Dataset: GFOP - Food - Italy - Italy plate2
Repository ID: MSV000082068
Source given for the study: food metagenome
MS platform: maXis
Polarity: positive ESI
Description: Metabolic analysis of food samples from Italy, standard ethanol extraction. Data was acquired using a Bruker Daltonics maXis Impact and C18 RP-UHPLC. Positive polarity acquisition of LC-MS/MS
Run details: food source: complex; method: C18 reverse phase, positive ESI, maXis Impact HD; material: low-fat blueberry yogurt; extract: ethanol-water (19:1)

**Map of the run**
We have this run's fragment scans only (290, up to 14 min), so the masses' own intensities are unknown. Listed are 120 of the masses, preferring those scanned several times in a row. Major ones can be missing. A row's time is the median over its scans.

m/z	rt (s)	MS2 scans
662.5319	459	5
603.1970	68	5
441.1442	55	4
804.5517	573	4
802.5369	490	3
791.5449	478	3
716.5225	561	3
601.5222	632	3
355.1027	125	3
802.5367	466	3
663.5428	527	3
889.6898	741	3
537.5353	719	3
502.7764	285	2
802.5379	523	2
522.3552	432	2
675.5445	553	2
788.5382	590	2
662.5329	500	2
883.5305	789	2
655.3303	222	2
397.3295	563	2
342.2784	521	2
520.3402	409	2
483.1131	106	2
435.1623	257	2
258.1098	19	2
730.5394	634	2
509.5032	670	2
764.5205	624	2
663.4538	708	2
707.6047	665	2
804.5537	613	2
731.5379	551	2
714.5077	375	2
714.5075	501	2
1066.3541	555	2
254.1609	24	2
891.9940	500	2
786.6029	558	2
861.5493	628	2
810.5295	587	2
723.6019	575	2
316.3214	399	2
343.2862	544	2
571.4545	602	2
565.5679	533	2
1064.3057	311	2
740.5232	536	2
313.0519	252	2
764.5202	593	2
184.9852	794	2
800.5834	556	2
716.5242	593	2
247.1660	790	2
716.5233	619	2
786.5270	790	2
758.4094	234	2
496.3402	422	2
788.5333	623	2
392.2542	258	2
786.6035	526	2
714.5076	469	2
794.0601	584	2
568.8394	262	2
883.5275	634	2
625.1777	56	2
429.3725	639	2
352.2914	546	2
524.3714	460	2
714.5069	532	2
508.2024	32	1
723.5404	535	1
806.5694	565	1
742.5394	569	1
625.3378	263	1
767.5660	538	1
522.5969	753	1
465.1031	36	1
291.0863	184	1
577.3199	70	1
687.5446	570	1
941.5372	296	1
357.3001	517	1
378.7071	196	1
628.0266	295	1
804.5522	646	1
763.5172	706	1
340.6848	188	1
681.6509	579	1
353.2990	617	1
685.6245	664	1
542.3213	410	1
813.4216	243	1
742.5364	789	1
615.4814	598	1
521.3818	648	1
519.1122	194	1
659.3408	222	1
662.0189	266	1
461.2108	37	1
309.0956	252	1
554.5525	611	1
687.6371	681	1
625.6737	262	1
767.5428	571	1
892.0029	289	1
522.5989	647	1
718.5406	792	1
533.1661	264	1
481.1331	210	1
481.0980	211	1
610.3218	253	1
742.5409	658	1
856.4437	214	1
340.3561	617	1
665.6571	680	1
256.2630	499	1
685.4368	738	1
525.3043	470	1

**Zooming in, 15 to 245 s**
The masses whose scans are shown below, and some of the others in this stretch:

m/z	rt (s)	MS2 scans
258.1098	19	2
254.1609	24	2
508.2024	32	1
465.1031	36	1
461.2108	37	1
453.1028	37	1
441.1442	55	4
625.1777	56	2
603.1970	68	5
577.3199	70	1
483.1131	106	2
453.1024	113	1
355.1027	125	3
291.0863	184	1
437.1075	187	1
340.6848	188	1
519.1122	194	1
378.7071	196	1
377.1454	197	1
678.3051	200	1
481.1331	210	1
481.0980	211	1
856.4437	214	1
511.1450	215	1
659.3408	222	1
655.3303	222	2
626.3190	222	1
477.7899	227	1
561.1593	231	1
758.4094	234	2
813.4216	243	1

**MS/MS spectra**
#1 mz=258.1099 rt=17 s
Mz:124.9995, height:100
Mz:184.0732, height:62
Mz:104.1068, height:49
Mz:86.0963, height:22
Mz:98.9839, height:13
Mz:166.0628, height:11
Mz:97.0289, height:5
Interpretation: [M+H]+ of Glycero-3-phosphocholine (C8H20NO6P); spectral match. C[N+](C)(C)CCOP(=O)([O-])OCC(O)CO.
Assigned peaks:
- 86.0963 = C5H12N+ (loss of C3H9O6P)
- 98.9839 = H4O4P+ (loss of C8H17NO2)
- 104.1068 = C5H14NO+ choline
- 124.9995 = C2H6O4P+ (loss of C6H15NO2)
- 166.0628 = C5H13NO3P+ (piece *P(=O)([O-])OCC[N+](C)(C)C)

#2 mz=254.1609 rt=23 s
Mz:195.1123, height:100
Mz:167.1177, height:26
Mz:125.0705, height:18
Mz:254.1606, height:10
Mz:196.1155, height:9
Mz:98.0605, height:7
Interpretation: Tentatively Verpacamide A, NC(N)=NCCCC1NC(=O)C2CCCN2C1=O or a related isomer (C11H19N5O2, [M+H]+). Confidence 0.68.
Assigned peaks:
- 98.0605 = C5H8NO+ (loss of C6H12N4O)
- 125.0705 = C6H9N2O+ (loss of C5H11N3O)
- 167.1177 = C9H15N2O+ (loss of C2H5N3O)
- 195.1123 = C10H15N2O2+ (loss of CH5N3)
- 254.1606 = C11H20N5O2+ precursor

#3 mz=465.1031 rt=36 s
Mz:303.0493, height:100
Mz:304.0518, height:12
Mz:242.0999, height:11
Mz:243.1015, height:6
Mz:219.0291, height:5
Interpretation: The ion is C21H21O12+. Confidence 1.00.
Assigned peaks:
- 219.0291 = C11H7O5+
- 243.1015 = C15H15O3+
- 303.0493 = C15H11O7+ (loss of C6H10O5)

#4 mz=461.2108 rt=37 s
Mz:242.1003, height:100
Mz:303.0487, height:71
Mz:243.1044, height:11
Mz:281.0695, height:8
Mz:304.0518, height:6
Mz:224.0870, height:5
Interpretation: The ion is C18H34N2NaO10+. Confidence 0.97.
Assigned peaks:
- 242.1003 = C9H17NNaO5+

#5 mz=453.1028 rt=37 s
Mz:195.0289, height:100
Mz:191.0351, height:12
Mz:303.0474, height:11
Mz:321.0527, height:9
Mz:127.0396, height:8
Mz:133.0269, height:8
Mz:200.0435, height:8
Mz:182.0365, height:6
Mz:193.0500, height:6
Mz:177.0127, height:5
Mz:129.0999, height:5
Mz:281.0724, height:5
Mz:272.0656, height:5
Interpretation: The ion is C20H21O12+. Confidence 0.90.
Assigned peaks:
- 127.0396 = C6H7O3+
- 193.0500 = C10H9O4+
- 195.0289 = C9H7O5+

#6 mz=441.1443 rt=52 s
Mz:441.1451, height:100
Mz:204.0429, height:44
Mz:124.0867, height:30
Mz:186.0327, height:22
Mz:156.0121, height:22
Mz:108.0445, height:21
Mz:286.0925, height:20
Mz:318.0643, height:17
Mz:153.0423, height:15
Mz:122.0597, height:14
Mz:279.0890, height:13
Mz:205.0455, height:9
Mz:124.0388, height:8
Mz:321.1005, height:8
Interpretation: Tentatively Cc1cc(C)nc(NS(=O)(=O)c2ccc(NC3OC(CO)C(O)C(O)C3O)cc2)n1 (C18H24N4O7S, [M+H]+). Confidence 0.62.
Assigned peaks:
- 108.0445 = C6H6NO+
- 122.0597 = C7H8NO+
- 124.0388 = C6H6NO2+
- 124.0867 = C6H10N3+
- 153.0423 = C7H7NO3+•
- 204.0429 = C6H10N3O3S+
- 279.0890 = C11H19O6S+ (loss of C7H6N4O)
- 286.0925 = C12H16NO7+ (loss of C6H9N3S)
- 318.0643 = C12H16NO7S+ (loss of C6H9N3)
- 441.1451 = C18H25N4O7S+ precursor
Chance of each structure for C18H24N4O7S [M+H]+:
- 62% Cc1cc(C)nc(NS(=O)(=O)c2ccc(NC3OC(CO)C(O)C(O)C3O)cc2)n1
- 38% none of these

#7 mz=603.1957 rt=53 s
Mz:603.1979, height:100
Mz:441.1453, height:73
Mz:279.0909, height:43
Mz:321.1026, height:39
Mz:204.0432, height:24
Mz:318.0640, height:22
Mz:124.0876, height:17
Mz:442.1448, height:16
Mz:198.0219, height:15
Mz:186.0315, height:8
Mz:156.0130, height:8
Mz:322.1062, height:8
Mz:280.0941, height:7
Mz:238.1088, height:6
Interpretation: Tentatively Cc1cc(C)nc(NS(=O)(=O)c2ccc(NC3OC(CO)C(OC4OC(CO)C(O)C(O)C4O)C(O)C3O)cc2)n1 or a related isomer (C24H34N4O12S, [M+H]+). Confidence 0.63.
Assigned peaks:
- 124.0876 = C6H10N3+
- 156.0130 = C2H6NO7+
- 186.0315 = C11H6O3+•
- 198.0219 = C8H8NO3S+
- 318.0640 = C12H16NO7S+
- 441.1453 = C14H25N4O12+ (loss of C10H10S)
- 442.1448 = C18H24N3O10+ (loss of C6H11NO2S)
- 603.1979 = C24H35N4O12S+ precursor

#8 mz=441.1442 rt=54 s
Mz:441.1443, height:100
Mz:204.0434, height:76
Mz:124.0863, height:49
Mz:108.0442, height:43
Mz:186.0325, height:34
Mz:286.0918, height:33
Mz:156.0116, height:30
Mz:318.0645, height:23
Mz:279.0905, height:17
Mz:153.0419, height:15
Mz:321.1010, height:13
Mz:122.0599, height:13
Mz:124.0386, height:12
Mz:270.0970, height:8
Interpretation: Tentatively Cc1cc(C)nc(NS(=O)(=O)c2ccc(NC3OC(CO)C(O)C(O)C3O)cc2)n1 (C18H24N4O7S, [M+H]+). Confidence 0.63.
Assigned peaks:
- 108.0442 = C6H6NO+
- 122.0599 = C7H8NO+
- 124.0386 = C6H6NO2+
- 124.0863 = C6H10N3+
- 153.0419 = C7H7NO3+•
- 156.0116 = C6H6NO2S+
- 270.0970 = C12H16NO6+ (loss of C6H9N3OS)
- 279.0905 = C12H15N4O2S+ (loss of C6H10O5)
- 286.0918 = C12H16NO7+ (loss of C6H9N3S)
- 318.0645 = C12H16NO7S+ (loss of C6H9N3)
- 321.1010 = C14H17N4O3S+ (loss of C4H8O4)
- 441.1443 = C18H25N4O7S+ precursor
Chance of each structure for C18H24N4O7S [M+H]+:
- 63% Cc1cc(C)nc(NS(=O)(=O)c2ccc(NC3OC(CO)C(O)C(O)C3O)cc2)n1
- 37% none of these

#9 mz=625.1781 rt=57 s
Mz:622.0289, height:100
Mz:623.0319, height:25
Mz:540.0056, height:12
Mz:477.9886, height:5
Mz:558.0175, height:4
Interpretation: The ion is C28H33O16+. Some main peaks are unassigned, so the spectrum may be mixed.

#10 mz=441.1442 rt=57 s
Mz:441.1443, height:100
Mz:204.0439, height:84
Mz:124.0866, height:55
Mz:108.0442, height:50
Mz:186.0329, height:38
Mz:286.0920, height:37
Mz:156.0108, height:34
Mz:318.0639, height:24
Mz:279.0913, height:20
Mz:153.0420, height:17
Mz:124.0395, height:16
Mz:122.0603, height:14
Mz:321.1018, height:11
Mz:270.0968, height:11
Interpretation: Tentatively Cc1cc(C)nc(NS(=O)(=O)c2ccc(NC3OC(CO)C(O)C(O)C3O)cc2)n1 (C18H24N4O7S, [M+H]+). Confidence 0.63.
Assigned peaks:
- 108.0442 = C6H6NO+
- 122.0603 = C7H8NO+
- 124.0395 = C6H6NO2+
- 124.0866 = C6H10N3+
- 153.0420 = C7H7NO3+•
- 156.0108 = C6H6NO2S+
- 270.0968 = C12H16NO6+ (loss of C6H9N3OS)
- 279.0913 = C12H15N4O2S+ (loss of C6H10O5)
- 286.0920 = C12H16NO7+ (loss of C6H9N3S)
- 318.0639 = C12H16NO7S+ (loss of C6H9N3)
- 321.1018 = C14H17N4O3S+ (loss of C4H8O4)
- 441.1443 = C18H25N4O7S+ precursor
Chance of each structure for C18H24N4O7S [M+H]+:
- 63% Cc1cc(C)nc(NS(=O)(=O)c2ccc(NC3OC(CO)C(O)C(O)C3O)cc2)n1
- 37% none of these

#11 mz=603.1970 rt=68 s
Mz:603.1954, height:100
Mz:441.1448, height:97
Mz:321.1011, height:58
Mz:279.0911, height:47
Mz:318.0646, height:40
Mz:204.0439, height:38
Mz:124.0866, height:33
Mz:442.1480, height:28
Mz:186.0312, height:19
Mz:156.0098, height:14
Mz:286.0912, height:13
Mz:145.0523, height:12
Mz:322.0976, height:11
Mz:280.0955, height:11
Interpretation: Tentatively Cc1cc(C)nc(NS(=O)(=O)c2ccc(NC3OC(CO)C(OC4OC(CO)C(O)C(O)C4O)C(O)C3O)cc2)n1 or a related isomer (C24H34N4O12S, [M+H]+). Confidence 0.63.
Assigned peaks:
- 124.0866 = C6H10N3+
- 145.0523 = C9H7NO+•
- 156.0098 = C4H4N4OS+•
- 186.0312 = C11H6O3+•
- 286.0912 = C12H16NO7+
- 441.1448 = C14H25N4O12+ (loss of C10H10S)
- 603.1954 = C24H35N4O12S+ precursor

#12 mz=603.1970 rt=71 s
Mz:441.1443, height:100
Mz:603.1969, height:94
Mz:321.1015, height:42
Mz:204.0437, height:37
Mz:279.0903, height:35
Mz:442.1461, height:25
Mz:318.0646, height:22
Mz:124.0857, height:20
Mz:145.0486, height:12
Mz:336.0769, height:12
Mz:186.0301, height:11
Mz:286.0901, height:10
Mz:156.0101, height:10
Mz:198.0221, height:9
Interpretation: Tentatively Cc1cc(C)nc(NS(=O)(=O)c2ccc(NC3OC(CO)C(OC4OC(CO)C(O)C(O)C4O)C(O)C3O)cc2)n1 or a related isomer (C24H34N4O12S, [M+H]+). Confidence 0.62.
Assigned peaks:
- 124.0857 = C6H10N3+
- 145.0486 = C6H9O4+
- 198.0221 = C8H8NO3S+
- 279.0903 = C12H15N4O2S+
- 286.0901 = C10H14N4O6+•
- 336.0769 = C15H16N2O5S+•
- 603.1969 = C24H35N4O12S+ precursor

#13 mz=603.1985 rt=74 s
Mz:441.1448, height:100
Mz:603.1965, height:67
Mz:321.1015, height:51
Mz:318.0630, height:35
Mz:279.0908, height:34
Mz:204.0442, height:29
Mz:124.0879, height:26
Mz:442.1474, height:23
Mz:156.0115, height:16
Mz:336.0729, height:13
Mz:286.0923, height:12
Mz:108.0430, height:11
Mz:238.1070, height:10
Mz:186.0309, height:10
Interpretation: Tentatively Cc1cc(C)nc(NS(=O)(=O)c2ccc(NC3OC(CO)C(OC4OC(CO)C(O)C(O)C4O)C(O)C3O)cc2)n1 or a related isomer (C24H34N4O12S, [M+H]+). Confidence 0.63.
Assigned peaks:
- 108.0430 = C4H4N4+•
- 156.0115 = C6H6NO2S+
- 238.1070 = C12H16NO4+
- 279.0908 = C12H15N4O2S+
- 286.0923 = C12H16NO7+
- 336.0729 = C10H16N4O7S+•
- 441.1448 = C14H25N4O12+ (loss of C10H10S)
- 603.1965 = C24H35N4O12S+ precursor

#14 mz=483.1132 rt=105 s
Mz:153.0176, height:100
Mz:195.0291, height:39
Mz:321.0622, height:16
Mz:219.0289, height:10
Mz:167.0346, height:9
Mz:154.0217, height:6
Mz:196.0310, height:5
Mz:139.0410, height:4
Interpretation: Tentatively O=C1c2c(O)cc(O)cc2OC(c2cc(O)c(O)c(OC3OC(CO)C(O)C(O)C3O)c2)C1O or a related isomer (C21H22O13, [M+H]+). Confidence 0.50.
Assigned peaks:
- 153.0176 = C7H5O4+
- 167.0346 = C8H7O4+
- 195.0291 = C9H7O5+
- 219.0289 = C11H7O5+

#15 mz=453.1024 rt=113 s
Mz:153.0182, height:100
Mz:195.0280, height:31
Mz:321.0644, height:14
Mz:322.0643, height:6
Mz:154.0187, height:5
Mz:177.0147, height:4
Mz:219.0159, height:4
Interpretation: Likely formula C20H20O12 ([M+H]+, ion C20H21O12+). Confidence 0.98.
Assigned peaks:
- 153.0182 = C7H5O4+
- 195.0280 = C9H7O5+
Chance of each structure for C20H20O12 [M+H]+:
- 10% O=C1c2c(O)cc(O)cc2OC(c2cc(O)c(O)c(O)c2)C1OC1OC(CO)C(O)C1O (in silico)
- 9% O=C1c2c(O)cc(O)cc2OC(c2cc(O)c(O)c(O)c2)C1OC1OCC(O)C(O)C1O
- 7% O=C1c2c(O)cc(OC3OCC(O)C(O)C3O)cc2OC(c2cc(O)c(O)c(O)c2)C1O (in silico)
- 74% none of these

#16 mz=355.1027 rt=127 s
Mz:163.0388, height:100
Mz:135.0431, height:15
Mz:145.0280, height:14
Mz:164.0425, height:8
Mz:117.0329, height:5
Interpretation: Chlorogenic Acid, C16H18O9, [M+H]+, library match (level 2). SMILES O=C(C=Cc1ccc(O)c(O)c1)OC1CC(O)(C(=O)O)CC(O)C1O The isomer Cryptochlorogenic acid (O=C(C=Cc1ccc(O)c(O)c1)OC1C(O)CC(O)(C(=O)O)CC1O) fits about as well.
Assigned peaks:
- 117.0329 = C8H5O+
- 135.0431 = C8H7O2+
- 145.0280 = C9H5O2+
- 163.0388 = C9H7O3+ (loss of C7H12O6)

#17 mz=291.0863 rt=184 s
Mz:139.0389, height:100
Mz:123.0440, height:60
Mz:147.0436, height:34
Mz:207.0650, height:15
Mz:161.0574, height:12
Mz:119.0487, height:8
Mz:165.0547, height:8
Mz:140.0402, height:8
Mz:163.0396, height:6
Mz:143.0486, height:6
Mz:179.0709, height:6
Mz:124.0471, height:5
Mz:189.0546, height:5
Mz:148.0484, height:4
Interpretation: epicatechin, C15H14O6, [M+H]+, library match (level 2). SMILES Oc1cc(O)c2c(c1)OC(c1ccc(O)c(O)c1)C(O)C2 The spectrum does not separate it from 3`,4,4`,5,7-Pentahydroxyflavan (Oc1cc(O)c2c(c1)OC(c1ccc(O)c(O)c1)CC2O).
Assigned peaks:
- 119.0487 = C8H7O+ (loss of C7H8O5)
- 123.0440 = C7H7O2+ (loss of C8H8O4)
- 139.0389 = C7H7O3+ (loss of C8H8O3)
- 143.0486 = C10H7O+ (loss of C5H8O5)
- 147.0436 = C9H7O2+ (loss of C6H8O4)
- 163.0396 = C9H7O3+ (loss of C6H8O3)
- 165.0547 = C9H9O3+ (loss of C6H6O3)
- 179.0709 = C10H11O3+ (loss of C5H4O3)
- 189.0546 = C11H9O3+ (loss of C4H6O3)
- 207.0650 = C11H11O4+ (loss of C4H4O2)

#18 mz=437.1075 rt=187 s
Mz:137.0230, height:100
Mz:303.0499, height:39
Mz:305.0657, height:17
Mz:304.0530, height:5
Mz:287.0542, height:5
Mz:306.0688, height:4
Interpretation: Likely formula C20H20O11 ([M+H]+, ion C20H21O11+). Confidence 0.93.
Assigned peaks:
- 137.0230 = C7H5O3+
- 287.0542 = C15H11O6+ (loss of C5H10O5)
- 303.0499 = C15H11O7+ (loss of C5H10O4)
- 305.0657 = C15H13O7+ (loss of C5H8O4)
Chance of each structure for C20H20O11 [M+H]+:
- 6% Oc1cc(O)c2c(c1)OC(c1cc(O)c(O)c(O)c1)C(OC1OCC(O)C(O)C1O)=C2
- 6% O=C1c2ccc(O)cc2OC(c2cc(O)c(O)c(O)c2)C1OC1OCC(O)C(O)C1O (in silico)
- 88% none of these

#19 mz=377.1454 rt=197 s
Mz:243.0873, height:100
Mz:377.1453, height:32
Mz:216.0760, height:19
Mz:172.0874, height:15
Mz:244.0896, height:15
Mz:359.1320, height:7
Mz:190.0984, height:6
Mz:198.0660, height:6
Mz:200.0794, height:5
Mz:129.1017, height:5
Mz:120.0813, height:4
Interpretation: Tentative: Riboflavin (C17H20N4O6, [M+H]+), Cc1cc2nc3c(=O)[nH]c(=O)nc-3n(CC(O)C(O)C(O)CO)c2cc1C, or a close isomer.
Assigned peaks:
- 172.0874 = C10H10N3+
- 198.0660 = C11H8N3O+ (loss of C6H13NO5)
- 243.0873 = C12H11N4O2+ (loss of C5H10O4)
- 377.1453 = C17H21N4O6+ precursor

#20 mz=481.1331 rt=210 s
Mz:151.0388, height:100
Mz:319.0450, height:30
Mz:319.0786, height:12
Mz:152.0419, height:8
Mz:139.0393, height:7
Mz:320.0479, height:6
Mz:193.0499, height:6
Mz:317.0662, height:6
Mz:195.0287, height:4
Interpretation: Likely formula C22H24O12 ([M+H]+, ion C22H25O12+). Confidence 0.88.
Assigned peaks:
- 139.0393 = C7H7O3+
- 151.0388 = C8H7O3+
- 193.0499 = C10H9O4+
- 195.0287 = C9H7O5+
- 319.0450 = C15H11O8+ (loss of C7H14O4)

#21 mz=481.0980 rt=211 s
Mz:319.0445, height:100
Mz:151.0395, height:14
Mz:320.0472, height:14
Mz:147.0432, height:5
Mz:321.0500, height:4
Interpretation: Tentatively myricetin 4'-O-glucopyranoside, O=c1c(O)c(-c2cc(O)c(OC3OC(CO)C(O)C(O)C3O)c(O)c2)oc2cc(O)cc(O)c12 or a related isomer (C21H20O13, [M+H]+). Confidence 0.51.
Assigned peaks:
- 147.0432 = C9H7O2+
- 151.0395 = C8H7O3+
- 319.0445 = C15H11O8+ (loss of C6H10O5)

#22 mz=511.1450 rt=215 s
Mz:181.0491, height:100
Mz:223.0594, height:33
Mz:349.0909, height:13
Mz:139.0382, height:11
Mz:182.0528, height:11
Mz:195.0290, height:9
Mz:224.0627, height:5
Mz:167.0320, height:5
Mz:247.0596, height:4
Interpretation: Likely formula C23H26O13 ([M+H]+, ion C23H27O13+). Confidence 0.99.
Assigned peaks:
- 139.0382 = C7H7O3+
- 181.0491 = C9H9O4+
- 195.0290 = C9H7O5+
- 223.0594 = C11H11O5+
- 247.0596 = C13H11O5+
- 349.0909 = C17H17O8+ (loss of C6H10O5)
Chance of each structure for C23H26O13 [M+H]+:
- 10% COc1cc(C(=O)C(=Cc2c(O)cc(O)cc2O)OC2OC(CO)C(O)C(O)C2O)cc(OC)c1O
- 90% none of these

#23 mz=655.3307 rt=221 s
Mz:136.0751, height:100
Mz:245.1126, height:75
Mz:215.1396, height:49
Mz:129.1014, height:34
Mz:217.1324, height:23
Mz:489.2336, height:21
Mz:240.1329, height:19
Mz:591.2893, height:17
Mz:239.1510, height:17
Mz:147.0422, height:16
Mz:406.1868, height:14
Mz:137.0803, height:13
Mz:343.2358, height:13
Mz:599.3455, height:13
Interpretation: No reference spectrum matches. Formula: undetermined. Fragments with one fitting formula: 136.0751 C8H10NO+.

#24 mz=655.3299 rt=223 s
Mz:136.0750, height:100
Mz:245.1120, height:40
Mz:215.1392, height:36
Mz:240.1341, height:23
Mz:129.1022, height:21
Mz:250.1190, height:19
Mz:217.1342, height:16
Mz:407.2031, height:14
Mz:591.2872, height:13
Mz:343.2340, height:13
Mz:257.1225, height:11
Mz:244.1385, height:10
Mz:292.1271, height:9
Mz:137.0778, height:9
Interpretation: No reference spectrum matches. Formula: undetermined. Fragments with one fitting formula: 136.0750 C8H10NO+, 129.1022 C6H13N2O+.

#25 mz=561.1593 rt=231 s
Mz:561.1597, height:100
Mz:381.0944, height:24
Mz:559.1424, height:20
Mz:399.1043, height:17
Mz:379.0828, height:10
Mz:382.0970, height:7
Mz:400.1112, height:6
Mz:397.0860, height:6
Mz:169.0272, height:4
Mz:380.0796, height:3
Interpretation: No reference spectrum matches. Ranked ion formulas (unconfirmed): C26H26N4NaO9+, score 0.10. Neutral losses: C6H12O6 to 381.0944.

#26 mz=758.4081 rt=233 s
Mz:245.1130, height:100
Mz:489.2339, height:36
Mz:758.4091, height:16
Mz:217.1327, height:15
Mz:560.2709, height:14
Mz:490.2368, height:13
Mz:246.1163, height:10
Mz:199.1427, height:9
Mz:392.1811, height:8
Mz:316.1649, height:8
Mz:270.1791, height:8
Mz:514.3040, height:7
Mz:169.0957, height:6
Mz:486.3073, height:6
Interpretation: Likely formula C37H55N7O10 ([M+H]+, ion C37H56N7O10+). Confidence 0.97.
Assigned peaks:
- 217.1327 = C13H17N2O+
- 245.1130 = C10H17N2O5+
- 316.1649 = C17H22N3O3+
- 486.3073 = C26H40N5O4+
- 489.2339 = C24H33N4O7+
- 560.2709 = C27H38N5O8+ (loss of C10H18N2O2)
- 758.4091 = C37H56N7O10+ precursor
Chance of each structure for C37H55N7O10 [M+H]+:
- 12% CC(NC(=O)C(NC(=O)C(N)C(C)C)C(C)C)C(=O)N1CCCC1C(=O)NC(Cc1ccccc1)C(=O)N1CCCC1C(=O)NC(CCC(=O)O)C(=O)O (in silico)
- 88% none of these

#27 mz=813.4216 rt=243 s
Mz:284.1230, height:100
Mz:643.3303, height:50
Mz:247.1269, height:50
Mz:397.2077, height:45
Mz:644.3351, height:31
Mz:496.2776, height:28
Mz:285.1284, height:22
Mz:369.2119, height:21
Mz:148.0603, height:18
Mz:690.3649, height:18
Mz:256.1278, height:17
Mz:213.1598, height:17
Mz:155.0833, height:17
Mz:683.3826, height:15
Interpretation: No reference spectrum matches. Formula: undetermined. Fragments with one fitting formula: 148.0603 C5H10NO4+.

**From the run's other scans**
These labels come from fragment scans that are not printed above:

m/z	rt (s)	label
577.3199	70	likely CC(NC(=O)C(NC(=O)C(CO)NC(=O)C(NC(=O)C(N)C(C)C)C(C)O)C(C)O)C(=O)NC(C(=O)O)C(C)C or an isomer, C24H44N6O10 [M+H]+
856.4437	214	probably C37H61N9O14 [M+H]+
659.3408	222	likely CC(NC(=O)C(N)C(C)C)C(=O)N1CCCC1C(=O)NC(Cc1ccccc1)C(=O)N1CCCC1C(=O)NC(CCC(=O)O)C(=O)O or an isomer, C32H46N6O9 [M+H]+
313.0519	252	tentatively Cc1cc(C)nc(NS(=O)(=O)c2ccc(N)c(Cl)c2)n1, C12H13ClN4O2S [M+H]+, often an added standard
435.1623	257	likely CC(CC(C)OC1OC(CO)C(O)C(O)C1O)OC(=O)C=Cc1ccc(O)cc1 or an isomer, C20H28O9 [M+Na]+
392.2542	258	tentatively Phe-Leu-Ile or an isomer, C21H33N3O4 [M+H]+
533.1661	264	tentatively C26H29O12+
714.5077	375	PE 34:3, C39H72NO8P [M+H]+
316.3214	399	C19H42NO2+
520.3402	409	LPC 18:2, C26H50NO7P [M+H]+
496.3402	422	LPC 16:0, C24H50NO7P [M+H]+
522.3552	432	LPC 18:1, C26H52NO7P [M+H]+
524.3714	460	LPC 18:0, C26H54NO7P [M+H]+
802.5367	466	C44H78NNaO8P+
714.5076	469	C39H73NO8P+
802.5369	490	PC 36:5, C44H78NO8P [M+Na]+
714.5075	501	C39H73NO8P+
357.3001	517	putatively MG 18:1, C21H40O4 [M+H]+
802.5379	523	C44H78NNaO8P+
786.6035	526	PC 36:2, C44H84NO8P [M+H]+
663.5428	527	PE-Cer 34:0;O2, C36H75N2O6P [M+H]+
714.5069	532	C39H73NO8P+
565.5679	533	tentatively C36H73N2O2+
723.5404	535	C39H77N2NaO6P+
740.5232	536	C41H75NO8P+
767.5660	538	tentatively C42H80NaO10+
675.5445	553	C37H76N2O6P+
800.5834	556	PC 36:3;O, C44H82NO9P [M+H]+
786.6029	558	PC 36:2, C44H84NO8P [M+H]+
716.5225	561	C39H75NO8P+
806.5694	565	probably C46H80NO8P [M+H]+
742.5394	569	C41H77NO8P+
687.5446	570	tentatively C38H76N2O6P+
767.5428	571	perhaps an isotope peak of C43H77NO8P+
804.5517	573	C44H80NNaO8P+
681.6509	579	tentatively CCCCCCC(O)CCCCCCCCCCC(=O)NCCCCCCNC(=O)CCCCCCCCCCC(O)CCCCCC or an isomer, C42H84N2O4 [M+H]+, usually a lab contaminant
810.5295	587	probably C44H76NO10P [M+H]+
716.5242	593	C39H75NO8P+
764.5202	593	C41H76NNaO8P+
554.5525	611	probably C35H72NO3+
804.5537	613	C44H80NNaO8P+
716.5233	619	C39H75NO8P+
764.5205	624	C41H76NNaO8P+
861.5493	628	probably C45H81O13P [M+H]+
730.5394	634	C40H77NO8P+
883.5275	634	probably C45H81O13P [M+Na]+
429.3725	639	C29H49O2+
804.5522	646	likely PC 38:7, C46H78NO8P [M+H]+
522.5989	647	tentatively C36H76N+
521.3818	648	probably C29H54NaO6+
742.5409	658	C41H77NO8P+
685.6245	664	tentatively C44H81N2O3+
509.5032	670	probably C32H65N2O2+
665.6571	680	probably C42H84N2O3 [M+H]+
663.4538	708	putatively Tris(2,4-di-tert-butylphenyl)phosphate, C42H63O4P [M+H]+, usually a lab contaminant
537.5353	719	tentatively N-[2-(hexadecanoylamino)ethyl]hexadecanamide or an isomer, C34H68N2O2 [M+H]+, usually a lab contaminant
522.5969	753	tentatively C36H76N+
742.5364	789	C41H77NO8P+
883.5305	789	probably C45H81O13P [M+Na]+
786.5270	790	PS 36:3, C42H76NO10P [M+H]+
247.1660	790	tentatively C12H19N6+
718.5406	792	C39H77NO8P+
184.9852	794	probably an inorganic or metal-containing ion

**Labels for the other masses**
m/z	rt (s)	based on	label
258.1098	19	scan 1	putatively Glycero-3-phosphocholine, C8H20NO6P [M+H]+
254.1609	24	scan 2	tentatively Verpacamide A or an isomer, C11H19N5O2 [M+H]+
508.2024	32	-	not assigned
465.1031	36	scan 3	C21H21O12+
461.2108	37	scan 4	C18H34N2NaO10+
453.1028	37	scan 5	C20H21O12+
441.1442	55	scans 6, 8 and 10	tentatively Cc1cc(C)nc(NS(=O)(=O)c2ccc(NC3OC(CO)C(O)C(O)C3O)cc2)n1, C18H24N4O7S [M+H]+
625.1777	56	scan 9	probably C28H33O16+ (the spectrum may be mixed)
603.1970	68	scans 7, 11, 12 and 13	tentatively Cc1cc(C)nc(NS(=O)(=O)c2ccc(NC3OC(CO)C(OC4OC(CO)C(O)C(O)C4O)C(O)C3O)cc2)n1 or an isomer, C24H34N4O12S [M+H]+
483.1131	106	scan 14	tentatively O=C1c2c(O)cc(O)cc2OC(c2cc(O)c(O)c(OC3OC(CO)C(O)C(O)C3O)c2)C1O or an isomer, C21H22O13 [M+H]+
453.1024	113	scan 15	probably C20H20O12 [M+H]+
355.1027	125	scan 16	putatively Chlorogenic Acid or an isomer, C16H18O9 [M+H]+
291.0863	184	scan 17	putatively epicatechin or an isomer, C15H14O6 [M+H]+
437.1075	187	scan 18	probably C20H20O11 [M+H]+
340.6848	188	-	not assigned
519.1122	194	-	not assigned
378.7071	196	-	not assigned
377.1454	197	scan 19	tentatively Riboflavin or an isomer, C17H20N4O6 [M+H]+
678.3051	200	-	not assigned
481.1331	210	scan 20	probably C22H24O12 [M+H]+
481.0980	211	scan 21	tentatively myricetin 4'-O-glucopyranoside or an isomer, C21H20O13 [M+H]+
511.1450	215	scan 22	probably C23H26O13 [M+H]+
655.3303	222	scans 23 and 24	not assigned
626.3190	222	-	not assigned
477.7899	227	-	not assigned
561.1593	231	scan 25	not assigned
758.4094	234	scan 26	probably C37H55N7O10 [M+H]+
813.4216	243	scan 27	not assigned
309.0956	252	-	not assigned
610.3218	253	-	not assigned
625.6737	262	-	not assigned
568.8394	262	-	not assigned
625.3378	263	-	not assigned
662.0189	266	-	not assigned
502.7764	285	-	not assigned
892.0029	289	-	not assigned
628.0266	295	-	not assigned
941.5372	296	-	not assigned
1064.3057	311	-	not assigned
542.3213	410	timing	probably [M+Na]+ of the molecule that gives 520.3402 (LPC 18:2)
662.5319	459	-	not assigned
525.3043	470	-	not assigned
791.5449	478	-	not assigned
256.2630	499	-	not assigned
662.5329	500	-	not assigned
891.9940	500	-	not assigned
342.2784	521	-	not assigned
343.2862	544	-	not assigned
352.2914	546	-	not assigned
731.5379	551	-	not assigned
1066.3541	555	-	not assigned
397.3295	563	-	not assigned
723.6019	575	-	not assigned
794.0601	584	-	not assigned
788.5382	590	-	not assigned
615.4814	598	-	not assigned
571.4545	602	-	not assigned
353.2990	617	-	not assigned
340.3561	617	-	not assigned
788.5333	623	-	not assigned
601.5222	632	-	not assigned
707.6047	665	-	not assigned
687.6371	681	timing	probably [M+Na]+ of the molecule that gives 665.6571 (C42H84N2O3)
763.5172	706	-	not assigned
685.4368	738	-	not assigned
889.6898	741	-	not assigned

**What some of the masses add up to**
- At 409 s, 2 masses probably come from one molecule, LPC 18:2 (C26H50NO7P): 520.3402 [M+H]+ and 542.3213 [M+Na]+.
- At 680 s, 2 masses probably come from one molecule, C42H84N2O3: 665.6571 [M+H]+ and 687.6371 [M+Na]+.